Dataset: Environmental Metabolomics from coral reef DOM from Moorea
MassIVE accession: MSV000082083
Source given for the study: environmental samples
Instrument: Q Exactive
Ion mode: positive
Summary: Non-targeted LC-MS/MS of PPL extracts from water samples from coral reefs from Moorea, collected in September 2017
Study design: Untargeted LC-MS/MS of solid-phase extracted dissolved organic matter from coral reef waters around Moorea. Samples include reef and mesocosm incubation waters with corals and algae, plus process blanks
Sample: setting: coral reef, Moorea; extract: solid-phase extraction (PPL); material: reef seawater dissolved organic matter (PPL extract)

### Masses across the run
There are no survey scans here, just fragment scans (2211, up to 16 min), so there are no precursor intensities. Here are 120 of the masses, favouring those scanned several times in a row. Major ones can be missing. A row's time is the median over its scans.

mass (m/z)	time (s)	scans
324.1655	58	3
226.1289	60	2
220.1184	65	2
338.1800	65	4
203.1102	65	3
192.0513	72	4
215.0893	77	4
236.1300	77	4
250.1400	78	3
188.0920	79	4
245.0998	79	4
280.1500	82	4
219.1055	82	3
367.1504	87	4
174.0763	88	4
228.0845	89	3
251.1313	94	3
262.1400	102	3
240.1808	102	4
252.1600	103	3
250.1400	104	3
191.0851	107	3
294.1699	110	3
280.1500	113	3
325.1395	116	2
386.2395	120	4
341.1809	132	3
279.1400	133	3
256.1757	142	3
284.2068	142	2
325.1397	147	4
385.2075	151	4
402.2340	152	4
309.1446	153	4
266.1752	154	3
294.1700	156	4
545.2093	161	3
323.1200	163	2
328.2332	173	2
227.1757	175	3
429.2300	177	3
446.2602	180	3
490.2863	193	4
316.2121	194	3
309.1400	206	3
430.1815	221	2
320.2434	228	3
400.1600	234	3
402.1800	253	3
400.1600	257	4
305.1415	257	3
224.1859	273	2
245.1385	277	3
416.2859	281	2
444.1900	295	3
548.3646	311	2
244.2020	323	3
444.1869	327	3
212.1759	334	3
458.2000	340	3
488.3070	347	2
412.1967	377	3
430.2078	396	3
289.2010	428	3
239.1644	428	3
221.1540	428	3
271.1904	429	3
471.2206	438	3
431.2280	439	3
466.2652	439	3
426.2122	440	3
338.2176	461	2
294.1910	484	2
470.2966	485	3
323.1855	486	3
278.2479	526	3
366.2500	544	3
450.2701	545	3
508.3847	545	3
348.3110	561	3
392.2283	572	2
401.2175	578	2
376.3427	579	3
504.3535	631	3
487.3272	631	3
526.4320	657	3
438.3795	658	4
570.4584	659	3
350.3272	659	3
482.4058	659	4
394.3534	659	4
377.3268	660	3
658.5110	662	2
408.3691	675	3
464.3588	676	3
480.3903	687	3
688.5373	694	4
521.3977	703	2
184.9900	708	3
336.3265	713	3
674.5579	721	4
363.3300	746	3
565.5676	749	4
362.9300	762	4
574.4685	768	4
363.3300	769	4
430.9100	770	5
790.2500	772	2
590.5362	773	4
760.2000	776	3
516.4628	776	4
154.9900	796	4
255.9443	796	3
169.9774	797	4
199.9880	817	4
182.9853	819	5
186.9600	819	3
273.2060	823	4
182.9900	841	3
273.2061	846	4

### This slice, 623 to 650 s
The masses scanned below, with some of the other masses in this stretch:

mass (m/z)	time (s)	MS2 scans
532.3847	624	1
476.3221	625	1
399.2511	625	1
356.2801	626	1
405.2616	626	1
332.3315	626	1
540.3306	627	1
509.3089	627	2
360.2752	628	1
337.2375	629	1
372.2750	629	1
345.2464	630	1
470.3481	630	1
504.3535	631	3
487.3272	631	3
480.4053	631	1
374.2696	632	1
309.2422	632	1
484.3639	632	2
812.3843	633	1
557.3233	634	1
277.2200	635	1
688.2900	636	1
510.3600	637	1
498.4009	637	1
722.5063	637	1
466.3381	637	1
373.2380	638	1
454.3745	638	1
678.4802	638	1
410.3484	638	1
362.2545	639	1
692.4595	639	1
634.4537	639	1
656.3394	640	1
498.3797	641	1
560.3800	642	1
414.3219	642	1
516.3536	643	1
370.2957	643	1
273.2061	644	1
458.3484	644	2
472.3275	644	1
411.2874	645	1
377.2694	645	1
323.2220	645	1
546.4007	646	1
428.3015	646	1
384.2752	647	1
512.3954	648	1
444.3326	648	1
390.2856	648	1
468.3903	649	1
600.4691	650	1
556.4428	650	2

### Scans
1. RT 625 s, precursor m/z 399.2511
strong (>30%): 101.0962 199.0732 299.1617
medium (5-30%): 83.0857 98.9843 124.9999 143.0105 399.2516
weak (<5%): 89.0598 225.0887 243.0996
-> Putatively Tri(butoxyethyl)phosphate (C18H39O7P, [M+H]+): CCCCOCCOP(=O)(OCCOCCCC)OCCOCCCC. (Organic acids and derivatives / Organic phosphoric acids and derivatives).
Annotated peaks:
- 399.2516 precursor
- 299.1617 C12H28O6P+ from *OP(=O)(OCCOCCCC)OCCOCCCC
- 243.0996 C8H20O6P+
- 225.0887 C8H18O5P+
- 199.0732 C6H16O5P+
- 143.0105 C2H8O5P+
- 124.9999 C2H6O4P+
- 101.0962 C6H13O+ from *CCOCCCC
- 98.9843 H4O4P+
- 83.0857 C6H11+

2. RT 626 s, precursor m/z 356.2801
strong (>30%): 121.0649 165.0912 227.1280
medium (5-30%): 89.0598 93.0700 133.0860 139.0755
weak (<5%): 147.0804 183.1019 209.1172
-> The ion is C20H38NO4+. Estimated probability 1.00. Class: Benzene and substituted derivatives.
Annotated peaks:
- 227.1280 C12H19O4+
- 165.0912 C10H13O2+
- 139.0755 C8H11O2+
- 121.0649 C8H9O+
- 93.0700 C7H9+

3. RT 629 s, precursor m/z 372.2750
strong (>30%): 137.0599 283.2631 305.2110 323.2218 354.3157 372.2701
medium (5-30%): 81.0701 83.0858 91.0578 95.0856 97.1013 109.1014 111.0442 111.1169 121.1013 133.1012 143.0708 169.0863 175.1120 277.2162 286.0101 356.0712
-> Likely formula C20H34O5 ([M+NH4]+, ion C20H38NO5+). Estimated probability 0.93.
Annotated peaks:
- 323.2218 C19H31O4+
- 305.2110 C19H29O3+
- 283.2631 C18H35O2+
- 277.2162 C18H29O2+
- 175.1120 C12H15O+
- 169.0863 C9H13O3+
- 143.0708 C7H11O3+
- 137.0599 C8H9O2+
- 133.1012 C10H13+
- 121.1013 C9H13+
- 111.1169 C8H15+
- 111.0442 C6H7O2+
- 109.1014 C8H13+
- 97.1013 C7H13+
- 95.0856 C7H11+
- 83.0858 C6H11+
- 81.0701 C6H9+
Structure candidates for C20H34O5 [M+NH4]+, most likely first:
- 8% COC(=O)CCCCCCCCCCCCC1(O)OC(=O)C(C)=C1C
- 7% COC1(CCCCCCCCCCCCC(=O)O)OC(=O)C(C)=C1C (in silico)
- 85% not listed

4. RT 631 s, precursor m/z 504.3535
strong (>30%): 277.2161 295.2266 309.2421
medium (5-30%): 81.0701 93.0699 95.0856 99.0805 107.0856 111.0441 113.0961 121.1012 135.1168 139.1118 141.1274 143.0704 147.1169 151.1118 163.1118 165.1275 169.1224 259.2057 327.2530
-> Likely formula C26H46O8 ([M+NH4]+, ion C26H50NO8+). Estimated probability 0.87.
Annotated peaks:
- 327.2530 C19H35O4+
- 309.2421 C19H33O3+
- 295.2266 C18H31O3+
- 277.2161 C18H29O2+
- 259.2057 C18H27O+
- 169.1224 C10H17O2+
- 165.1275 C11H17O+
- 163.1118 C11H15O+
- 151.1118 C10H15O+
- 147.1169 C11H15+
- 143.0704 C7H11O3+
- 141.1274 C9H17O+
- 139.1118 C9H15O+
- 135.1168 C10H15+
- 121.1012 C9H13+
- 113.0961 C7H13O+
- 111.0441 C6H7O2+
- 107.0856 C8H11+
- 99.0805 C6H11O+
- 95.0856 C7H11+
- 93.0699 C7H9+
- 81.0701 C6H9+

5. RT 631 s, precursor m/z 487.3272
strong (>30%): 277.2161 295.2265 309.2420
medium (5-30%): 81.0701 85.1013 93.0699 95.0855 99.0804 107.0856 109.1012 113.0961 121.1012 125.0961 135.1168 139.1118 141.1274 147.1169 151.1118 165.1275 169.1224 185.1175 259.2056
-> Appears at about the same time as scan 4, and together they fit one molecule, C26H46O8, as [M+NH4]+ there and [M+H]+ here. So this ion is probably C26H47O8+.
Annotated peaks:
- 309.2420 C19H33O3+
- 295.2265 C18H31O3+
- 277.2161 C18H29O2+
- 259.2056 C18H27O+
- 185.1175 C10H17O3+
- 169.1224 C10H17O2+
- 165.1275 C11H17O+
- 151.1118 C10H15O+
- 147.1169 C11H15+
- 141.1274 C9H17O+
- 139.1118 C9H15O+
- 135.1168 C10H15+
- 125.0961 C8H13O+
- 121.1012 C9H13+
- 113.0961 C7H13O+
- 109.1012 C8H13+
- 107.0856 C8H11+
- 99.0804 C6H11O+
- 95.0855 C7H11+
- 93.0699 C7H9+
- 85.1013 C6H13+
- 81.0701 C6H9+

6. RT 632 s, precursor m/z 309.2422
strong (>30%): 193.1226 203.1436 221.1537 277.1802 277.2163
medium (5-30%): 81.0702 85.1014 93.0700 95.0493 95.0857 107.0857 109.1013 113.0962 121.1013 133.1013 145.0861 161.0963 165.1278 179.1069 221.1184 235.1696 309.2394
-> The ion is C19H33O3+. Estimated probability 1.00.
Annotated peaks:
- 309.2394 precursor
- 277.2163 C18H29O2+
- 235.1696 C15H23O2+
- 221.1537 C14H21O2+
- 193.1226 C12H17O2+
- 179.1069 C11H15O2+
- 165.1278 C11H17O+
- 161.0963 C11H13O+
- 145.0861 C7H13O3+
- 133.1013 C10H13+
- 121.1013 C9H13+
- 113.0962 C7H13O+
- 109.1013 C8H13+
- 107.0857 C8H11+
- 95.0857 C7H11+
- 95.0493 C6H7O+
- 93.0700 C7H9+
- 85.1014 C6H13+
- 81.0702 C6H9+

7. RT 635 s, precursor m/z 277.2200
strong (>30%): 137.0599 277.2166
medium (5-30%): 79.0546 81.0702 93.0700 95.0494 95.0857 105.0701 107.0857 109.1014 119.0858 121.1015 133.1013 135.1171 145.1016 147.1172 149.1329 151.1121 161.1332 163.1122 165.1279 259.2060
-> Ranked ion formulas (unconfirmed): C15H33O2S+ 0.40. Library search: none.

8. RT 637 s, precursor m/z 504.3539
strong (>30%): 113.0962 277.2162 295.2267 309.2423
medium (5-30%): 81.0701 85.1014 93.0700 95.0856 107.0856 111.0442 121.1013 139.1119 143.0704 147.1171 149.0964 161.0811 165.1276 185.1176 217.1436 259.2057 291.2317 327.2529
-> Likely formula C26H46O8 ([M+NH4]+, ion C26H50NO8+). Estimated probability 0.88.
Annotated peaks:
- 327.2529 C19H35O4+
- 309.2423 C19H33O3+
- 295.2267 C18H31O3+
- 277.2162 C18H29O2+
- 259.2057 C18H27O+
- 217.1436 C11H21O4+
- 185.1176 C10H17O3+
- 165.1276 C11H17O+
- 161.0811 C7H13O4+
- 149.0964 C10H13O+
- 147.1171 C11H15+
- 143.0704 C7H11O3+
- 139.1119 C9H15O+
- 121.1013 C9H13+
- 113.0962 C7H13O+
- 111.0442 C6H7O2+
- 107.0856 C8H11+
- 95.0856 C7H11+
- 93.0700 C7H9+
- 85.1014 C6H13+
- 81.0701 C6H9+

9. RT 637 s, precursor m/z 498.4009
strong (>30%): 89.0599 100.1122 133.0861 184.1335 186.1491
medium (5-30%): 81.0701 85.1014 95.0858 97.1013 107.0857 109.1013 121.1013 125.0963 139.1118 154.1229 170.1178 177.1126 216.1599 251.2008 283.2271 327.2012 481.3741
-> The ion is C25H56NO8+. Estimated probability 1.00. Class: Organooxygen compounds.
Annotated peaks:
- 481.3741 C25H53O8+
- 327.2012 C14H31O8+
- 251.2008 C16H27O2+
- 216.1599 C11H22NO3+
- 186.1491 C10H20NO2+
- 184.1335 C10H18NO2+
- 177.1126 C8H17O4+
- 170.1178 C9H16NO2+
- 154.1229 C9H16NO+
- 139.1118 C9H15O+
- 133.0861 C6H13O3+
- 125.0963 C8H13O+
- 121.1013 C9H13+
- 109.1013 C8H13+
- 107.0857 C8H11+
- 97.1013 C7H13+
- 95.0858 C7H11+
- 89.0599 C4H9O2+
- 85.1014 C6H13+
- 81.0701 C6H9+

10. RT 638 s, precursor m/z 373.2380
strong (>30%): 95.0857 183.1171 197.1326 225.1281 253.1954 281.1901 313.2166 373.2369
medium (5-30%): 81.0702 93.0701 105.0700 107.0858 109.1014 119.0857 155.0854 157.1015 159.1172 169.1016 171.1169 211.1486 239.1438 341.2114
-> The ion is C23H33O4+. Estimated probability 1.00.
Annotated peaks:
- 373.2369 precursor
- 341.2114 C22H29O3+
- 313.2166 C21H29O2+
- 281.1901 C20H25O+
- 253.1954 C19H25+
- 239.1438 C17H19O+
- 225.1281 C16H17O+
- 211.1486 C16H19+
- 197.1326 C15H17+
- 183.1171 C14H15+
- 171.1169 C13H15+
- 169.1016 C13H13+
- 159.1172 C12H15+
- 157.1015 C12H13+
- 155.0854 C12H11+
- 119.0857 C9H11+
- 109.1014 C8H13+
- 107.0858 C8H11+
- 105.0700 C8H9+
- 95.0857 C7H11+
- 93.0701 C7H9+
- 81.0702 C6H9+

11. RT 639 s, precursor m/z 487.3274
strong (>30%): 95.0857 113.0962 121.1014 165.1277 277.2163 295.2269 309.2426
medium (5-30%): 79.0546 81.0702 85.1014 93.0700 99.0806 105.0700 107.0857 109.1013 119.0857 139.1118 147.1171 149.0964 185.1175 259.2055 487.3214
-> Comes out with scan 4, and together they fit one molecule, C26H46O8, as [M+NH4]+ there and [M+H]+ here. So this ion is probably C26H47O8+.
Annotated peaks:
- 487.3214 precursor
- 309.2426 C19H33O3+
- 295.2269 C18H31O3+
- 277.2163 C18H29O2+
- 259.2055 C18H27O+
- 185.1175 C10H17O3+
- 165.1277 C11H17O+
- 149.0964 C10H13O+
- 147.1171 C11H15+
- 139.1118 C9H15O+
- 121.1014 C9H13+
- 119.0857 C9H11+
- 113.0962 C7H13O+
- 109.1013 C8H13+
- 107.0857 C8H11+
- 105.0700 C8H9+
- 99.0806 C6H11O+
- 95.0857 C7H11+
- 93.0700 C7H9+
- 85.1014 C6H13+
- 81.0702 C6H9+
- 79.0546 C6H7+

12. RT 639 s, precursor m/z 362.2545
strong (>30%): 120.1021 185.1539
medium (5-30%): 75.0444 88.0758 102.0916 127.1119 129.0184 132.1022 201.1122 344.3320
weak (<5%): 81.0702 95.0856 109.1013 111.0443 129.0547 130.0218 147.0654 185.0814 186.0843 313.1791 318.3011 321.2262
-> The ion is C18H36NO6+. Estimated probability 0.90.
Annotated peaks:
- 201.1122 C10H17O4+
- 185.1539 C11H21O2+
- 129.0547 C6H9O3+
- 129.0184 C5H5O4+
- 127.1119 C8H15O+
- 111.0443 C6H7O2+
- 109.1013 C8H13+
- 75.0444 C3H7O2+

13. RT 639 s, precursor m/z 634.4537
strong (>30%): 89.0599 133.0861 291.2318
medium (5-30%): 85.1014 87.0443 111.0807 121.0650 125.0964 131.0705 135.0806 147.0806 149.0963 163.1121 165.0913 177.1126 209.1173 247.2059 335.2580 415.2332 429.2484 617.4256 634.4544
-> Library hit: Nonoxynol-9; C33H60O10; [M+NH4]+; CCCCCCCCCc1ccc(OCCOCCOCCOCCOCCOCCOCCOCCOCCO)cc1. Compound class: Benzenoids > Phenol ethers.
Annotated peaks:
- 634.4544 precursor
- 617.4256 C33H61O10+
- 335.2580 C21H35O3+ from *CCOCCOCCOc1ccc(CCCCCCCCC)cc1
- 291.2318 C19H31O2+ from *CCOCCOc1ccc(CCCCCCCCC)cc1
- 247.2059 C17H27O+ from *CCOc1ccc(CCCCCCCCC)cc1
- 209.1173 C12H17O3+
- 177.1126 C8H17O4+ from *CCOCCOCCOCCO
- 165.0913 C10H13O2+
- 163.1121 C11H15O+
- 149.0963 C10H13O+
- 147.0806 C10H11O+
- 135.0806 C9H11O+
- 133.0861 C6H13O3+ from *CCOCCOCCO
- 131.0705 C6H11O3+
- 121.0650 C8H9O+
- 89.0599 C4H9O2+ from *CCOCCO
- 87.0443 C4H7O2+
- 85.1014 C6H13+ from *CCCCCC

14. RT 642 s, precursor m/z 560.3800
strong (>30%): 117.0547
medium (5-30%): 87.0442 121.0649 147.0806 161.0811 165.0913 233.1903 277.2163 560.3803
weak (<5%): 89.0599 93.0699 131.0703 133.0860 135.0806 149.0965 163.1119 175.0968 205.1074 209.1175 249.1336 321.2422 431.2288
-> Likely formula C29H50O9 ([M+NH4]+, ion C29H54NO9+). Estimated probability 0.99. Class: Benzene and substituted derivatives.
Annotated peaks:
- 560.3803 precursor
- 277.2163 C18H29O2+
- 233.1903 C16H25O+
- 165.0913 C10H13O2+
- 161.0811 C7H13O4+
- 147.0806 C10H11O+
- 121.0649 C8H9O+
- 117.0547 C5H9O3+
- 89.0599 C4H9O2+
- 87.0442 C4H7O2+
Structure candidates for C29H50O9 [M+NH4]+, most likely first:
- 22% COC(=O)COCCOCCOCCOCCOCCOCCOc1ccc(C(C)(C)CC(C)(C)C)cc1 (in silico)
- 4% CCCCCCCCc1ccc(OCCOCCOCCOCCOCCOCCOCC(=O)OC)cc1
- 74% not listed

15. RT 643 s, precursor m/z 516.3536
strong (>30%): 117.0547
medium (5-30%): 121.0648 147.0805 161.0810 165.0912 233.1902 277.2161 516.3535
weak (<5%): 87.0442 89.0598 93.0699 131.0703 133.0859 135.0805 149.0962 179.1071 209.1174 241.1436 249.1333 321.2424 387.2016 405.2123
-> Likely formula C27H46O8 ([M+NH4]+, ion C27H50NO8+). Estimated probability 1.00. Class: Benzene and substituted derivatives.
Annotated peaks:
- 516.3535 precursor
- 387.2016 C19H31O8+
- 277.2161 C18H29O2+
- 233.1902 C16H25O+
- 209.1174 C12H17O3+
- 165.0912 C10H13O2+
- 161.0810 C7H13O4+
- 147.0805 C10H11O+
- 121.0648 C8H9O+
- 117.0547 C5H9O3+
- 87.0442 C4H7O2+
Structure candidates for C27H46O8 [M+NH4]+, most likely first:
- 23% COC(=O)COCCOCCOCCOCCOCCOc1ccc(C(C)(C)CC(C)(C)C)cc1 (in silico)
- 77% not listed

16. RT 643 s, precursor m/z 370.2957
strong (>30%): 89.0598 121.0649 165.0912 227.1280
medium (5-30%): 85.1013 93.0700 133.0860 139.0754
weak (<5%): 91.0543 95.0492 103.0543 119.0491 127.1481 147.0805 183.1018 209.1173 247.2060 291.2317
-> Likely formula C21H36O4 ([M+NH4]+, ion C21H40NO4+). Estimated probability 0.99. Class: Phenol ethers.
Annotated peaks:
- 227.1280 C12H19O4+
- 165.0912 C10H13O2+
- 147.0805 C10H11O+
- 139.0754 C8H11O2+
- 121.0649 C8H9O+
- 93.0700 C7H9+
- 85.1013 C6H13+
Structure candidates for C21H36O4 [M+NH4]+, most likely first:
- 29% CCCCCCC(C)(C)c1ccc(OCCOCCOCCO)cc1
- 71% not listed

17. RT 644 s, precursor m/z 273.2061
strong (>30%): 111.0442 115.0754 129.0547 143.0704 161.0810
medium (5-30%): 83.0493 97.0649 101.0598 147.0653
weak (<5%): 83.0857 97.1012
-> Likely formula C15H28O4 ([M+H]+, ion C15H29O4+). Estimated probability 0.99. Class: Fatty Acyls.
Annotated peaks:
- 161.0810 C7H13O4+
- 147.0653 C6H11O4+
- 143.0704 C7H11O3+
- 129.0547 C6H9O3+
- 115.0754 C6H11O2+
- 111.0442 C6H7O2+
- 101.0598 C5H9O2+
- 97.0649 C6H9O+
- 83.0493 C5H7O+

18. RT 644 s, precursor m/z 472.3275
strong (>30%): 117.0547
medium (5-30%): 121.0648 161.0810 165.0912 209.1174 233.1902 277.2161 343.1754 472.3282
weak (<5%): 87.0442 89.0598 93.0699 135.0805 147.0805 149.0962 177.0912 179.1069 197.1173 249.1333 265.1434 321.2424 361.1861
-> Likely formula C25H42O7 ([M+NH4]+, ion C25H46NO7+). Estimated probability 0.99. Class: Benzene and substituted derivatives.
Annotated peaks:
- 472.3282 precursor
- 343.1754 C17H27O7+
- 277.2161 C18H29O2+
- 233.1902 C16H25O+
- 209.1174 C12H17O3+
- 165.0912 C10H13O2+
- 161.0810 C7H13O4+
- 147.0805 C10H11O+
- 121.0648 C8H9O+
- 117.0547 C5H9O3+
Structure candidates for C25H42O7 [M+NH4]+, most likely first:
- 21% COC(=O)COCCOCCOCCOCCOc1ccc(C(C)(C)CC(C)(C)C)cc1 (in silico)
- 4% CCCCCCCCc1ccc(OCCOCCOCCOCCOCC(=O)OC)cc1
- 75% not listed

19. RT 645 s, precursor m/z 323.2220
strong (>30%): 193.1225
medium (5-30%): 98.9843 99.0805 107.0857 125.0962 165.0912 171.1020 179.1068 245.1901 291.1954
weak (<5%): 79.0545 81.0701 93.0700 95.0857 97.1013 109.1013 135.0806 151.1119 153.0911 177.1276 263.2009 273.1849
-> Likely formula C19H30O4 ([M+H]+, ion C19H31O4+). Estimated probability 0.95.
Annotated peaks:
- 291.1954 C18H27O3+
- 245.1901 C17H25O+
- 193.1225 C12H17O2+
- 179.1068 C11H15O2+
- 171.1020 C9H15O3+
- 165.0912 C10H13O2+
- 125.0962 C8H13O+
- 109.1013 C8H13+
- 107.0857 C8H11+
- 99.0805 C6H11O+
- 81.0701 C6H9+

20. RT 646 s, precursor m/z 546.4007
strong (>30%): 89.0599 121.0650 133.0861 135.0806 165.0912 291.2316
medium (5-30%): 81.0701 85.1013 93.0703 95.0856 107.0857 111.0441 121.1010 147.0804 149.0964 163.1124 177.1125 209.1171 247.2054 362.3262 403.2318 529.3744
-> The ion is C29H56NO8+. Estimated probability 1.00.
Annotated peaks:
- 529.3744 C29H53O8+
- 362.3262 C20H44NO4+
- 291.2316 C19H31O2+
- 247.2054 C17H27O+
- 209.1171 C12H17O3+
- 165.0912 C10H13O2+
- 163.1124 C11H15O+
- 149.0964 C10H13O+
- 147.0804 C10H11O+
- 135.0806 C9H11O+
- 121.1010 C9H13+
- 121.0650 C8H9O+
- 111.0441 C6H7O2+
- 107.0857 C8H11+
- 95.0856 C7H11+
- 93.0703 C7H9+
- 85.1013 C6H13+
- 81.0701 C6H9+

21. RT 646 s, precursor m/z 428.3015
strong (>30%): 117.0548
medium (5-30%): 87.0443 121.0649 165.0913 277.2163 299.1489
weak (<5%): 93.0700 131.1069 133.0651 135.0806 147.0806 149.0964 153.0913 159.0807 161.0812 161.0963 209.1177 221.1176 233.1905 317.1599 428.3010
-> Likely formula C23H38O6 ([M+NH4]+, ion C23H42NO6+). Estimated probability 0.99. Class: Benzene and substituted derivatives.
Annotated peaks:
- 428.3010 precursor
- 299.1489 C15H23O6+
- 277.2163 C18H29O2+
- 233.1905 C16H25O+
- 221.1176 C13H17O3+
- 165.0913 C10H13O2+
- 121.0649 C8H9O+
- 117.0548 C5H9O3+
- 87.0443 C4H7O2+
Structure candidates for C23H38O6 [M+NH4]+, most likely first:
- 20% COC(=O)COCCOCCOCCOc1ccc(C(C)(C)CC(C)(C)C)cc1 (in silico)
- 4% CCCCCCCCc1ccc(OCCOCCOCCOCC(=O)OC)cc1
- 76% not listed

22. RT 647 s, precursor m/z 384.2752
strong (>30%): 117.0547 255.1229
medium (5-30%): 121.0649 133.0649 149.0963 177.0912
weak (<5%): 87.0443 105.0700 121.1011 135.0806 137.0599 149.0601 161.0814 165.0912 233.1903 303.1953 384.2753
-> The ion is C21H38NO5+. Estimated probability 1.00. Class: Benzene and substituted derivatives.
Annotated peaks:
- 384.2753 precursor
- 255.1229 C13H19O5+
- 177.0912 C11H13O2+
- 149.0963 C10H13O+
- 133.0649 C9H9O+
- 121.0649 C8H9O+
- 117.0547 C5H9O3+

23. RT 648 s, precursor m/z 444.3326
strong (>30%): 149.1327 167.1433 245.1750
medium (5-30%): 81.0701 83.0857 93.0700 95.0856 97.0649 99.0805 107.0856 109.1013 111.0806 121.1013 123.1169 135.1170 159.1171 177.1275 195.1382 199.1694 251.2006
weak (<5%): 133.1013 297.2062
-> The ion is C24H46NO6+. Estimated probability 0.97.
Annotated peaks:
- 297.2062 C17H29O4+
- 251.2006 C16H27O2+
- 245.1750 C13H25O4+
- 199.1694 C12H23O2+
- 195.1382 C12H19O2+
- 177.1275 C12H17O+
- 167.1433 C11H19O+
- 159.1171 C12H15+
- 149.1327 C11H17+
- 135.1170 C10H15+
- 123.1169 C9H15+
- 121.1013 C9H13+
- 111.0806 C7H11O+
- 109.1013 C8H13+
- 107.0856 C8H11+
- 99.0805 C6H11O+
- 97.0649 C6H9O+
- 95.0856 C7H11+
- 93.0700 C7H9+
- 83.0857 C6H11+
- 81.0701 C6H9+

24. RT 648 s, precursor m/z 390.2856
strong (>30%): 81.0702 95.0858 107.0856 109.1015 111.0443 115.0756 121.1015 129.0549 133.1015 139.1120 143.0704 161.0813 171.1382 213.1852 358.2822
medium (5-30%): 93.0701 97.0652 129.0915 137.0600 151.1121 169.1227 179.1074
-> Likely formula C20H36O6 ([M+NH4]+, ion C20H40NO6+). Estimated probability 0.95. Class: Fatty Acyls.
Annotated peaks:
- 213.1852 C13H25O2+
- 179.1074 C11H15O2+
- 171.1382 C10H19O2+
- 169.1227 C10H17O2+
- 161.0813 C7H13O4+
- 151.1121 C10H15O+
- 143.0704 C7H11O3+
- 139.1120 C9H15O+
- 137.0600 C8H9O2+
- 133.1015 C10H13+
- 129.0915 C7H13O2+
- 129.0549 C6H9O3+
- 121.1015 C9H13+
- 115.0756 C6H11O2+
- 111.0443 C6H7O2+
- 109.1015 C8H13+
- 107.0856 C8H11+
- 97.0652 C6H9O+
- 95.0858 C7H11+
- 93.0701 C7H9+
- 81.0702 C6H9+

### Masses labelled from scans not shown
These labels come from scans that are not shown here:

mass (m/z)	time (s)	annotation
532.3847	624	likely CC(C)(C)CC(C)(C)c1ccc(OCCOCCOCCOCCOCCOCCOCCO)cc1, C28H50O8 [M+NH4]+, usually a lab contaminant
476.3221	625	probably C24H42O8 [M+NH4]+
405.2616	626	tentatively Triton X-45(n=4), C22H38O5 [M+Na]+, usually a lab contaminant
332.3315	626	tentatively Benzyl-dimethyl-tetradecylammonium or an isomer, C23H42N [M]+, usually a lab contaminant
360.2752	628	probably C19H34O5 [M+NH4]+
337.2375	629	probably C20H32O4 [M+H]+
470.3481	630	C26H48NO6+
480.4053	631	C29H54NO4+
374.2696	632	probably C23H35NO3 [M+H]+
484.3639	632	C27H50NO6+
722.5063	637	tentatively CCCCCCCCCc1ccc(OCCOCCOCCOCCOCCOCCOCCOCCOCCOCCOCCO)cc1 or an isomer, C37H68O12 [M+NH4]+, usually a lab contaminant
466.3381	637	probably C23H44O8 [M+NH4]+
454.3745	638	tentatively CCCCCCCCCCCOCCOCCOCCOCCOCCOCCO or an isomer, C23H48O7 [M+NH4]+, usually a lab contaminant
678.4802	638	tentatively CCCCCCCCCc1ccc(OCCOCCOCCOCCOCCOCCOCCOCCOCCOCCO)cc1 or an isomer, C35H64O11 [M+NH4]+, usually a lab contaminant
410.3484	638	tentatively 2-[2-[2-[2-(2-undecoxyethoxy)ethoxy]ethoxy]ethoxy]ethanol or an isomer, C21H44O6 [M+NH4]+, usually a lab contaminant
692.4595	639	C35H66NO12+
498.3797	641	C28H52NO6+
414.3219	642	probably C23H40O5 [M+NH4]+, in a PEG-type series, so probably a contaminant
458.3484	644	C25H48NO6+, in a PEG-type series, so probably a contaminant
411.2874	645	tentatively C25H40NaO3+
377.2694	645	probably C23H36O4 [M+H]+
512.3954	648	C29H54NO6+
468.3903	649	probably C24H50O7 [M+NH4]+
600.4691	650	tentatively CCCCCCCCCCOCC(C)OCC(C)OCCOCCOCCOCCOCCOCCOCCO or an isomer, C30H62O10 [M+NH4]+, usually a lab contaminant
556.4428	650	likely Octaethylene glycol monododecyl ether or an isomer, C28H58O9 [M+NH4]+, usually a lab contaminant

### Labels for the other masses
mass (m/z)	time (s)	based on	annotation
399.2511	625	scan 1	putatively Tri(butoxyethyl)phosphate, C18H39O7P [M+H]+, usually a lab contaminant
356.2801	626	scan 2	C20H38NO4+
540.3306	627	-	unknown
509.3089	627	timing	probably [M+Na]+ of the molecule that gives 487.3272 (C26H46O8)
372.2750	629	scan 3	probably C20H34O5 [M+NH4]+
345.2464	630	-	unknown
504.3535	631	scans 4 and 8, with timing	probably [M+NH4]+ of the molecule that gives 487.3272 (C26H46O8)
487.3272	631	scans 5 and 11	probably C26H46O8 [M+H]+
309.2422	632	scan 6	C19H33O3+
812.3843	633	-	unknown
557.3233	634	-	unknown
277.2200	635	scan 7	unknown
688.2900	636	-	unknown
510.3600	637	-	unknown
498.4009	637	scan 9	C25H56NO8+
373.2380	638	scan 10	C23H33O4+
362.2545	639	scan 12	C18H36NO6+
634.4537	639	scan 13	putatively Nonoxynol-9, C33H60O10 [M+NH4]+, usually a lab contaminant
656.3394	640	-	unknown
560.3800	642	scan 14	probably C29H50O9 [M+NH4]+, in a PEG-type series, so probably a contaminant
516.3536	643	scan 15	probably C27H46O8 [M+NH4]+, in a PEG-type series, so probably a contaminant
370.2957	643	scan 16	probably C21H36O4 [M+NH4]+, in a PEG-type series, so probably a contaminant
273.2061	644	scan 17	probably C15H28O4 [M+H]+
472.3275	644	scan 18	probably C25H42O7 [M+NH4]+, in a PEG-type series, so probably a contaminant
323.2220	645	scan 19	probably C19H30O4 [M+H]+
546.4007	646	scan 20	C29H56NO8+, in a PEG-type series, so probably a contaminant
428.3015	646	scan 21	probably C23H38O6 [M+NH4]+, in a PEG-type series, so probably a contaminant
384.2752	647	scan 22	C21H38NO5+, in a PEG-type series, so probably a contaminant
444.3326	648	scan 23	C24H46NO6+
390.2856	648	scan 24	probably C20H36O6 [M+NH4]+

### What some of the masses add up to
- At 631 s, 3 masses probably come from one molecule, C26H46O8: 487.3272 [M+H]+, 509.3089 [M+Na]+ and 504.3535 [M+NH4]+.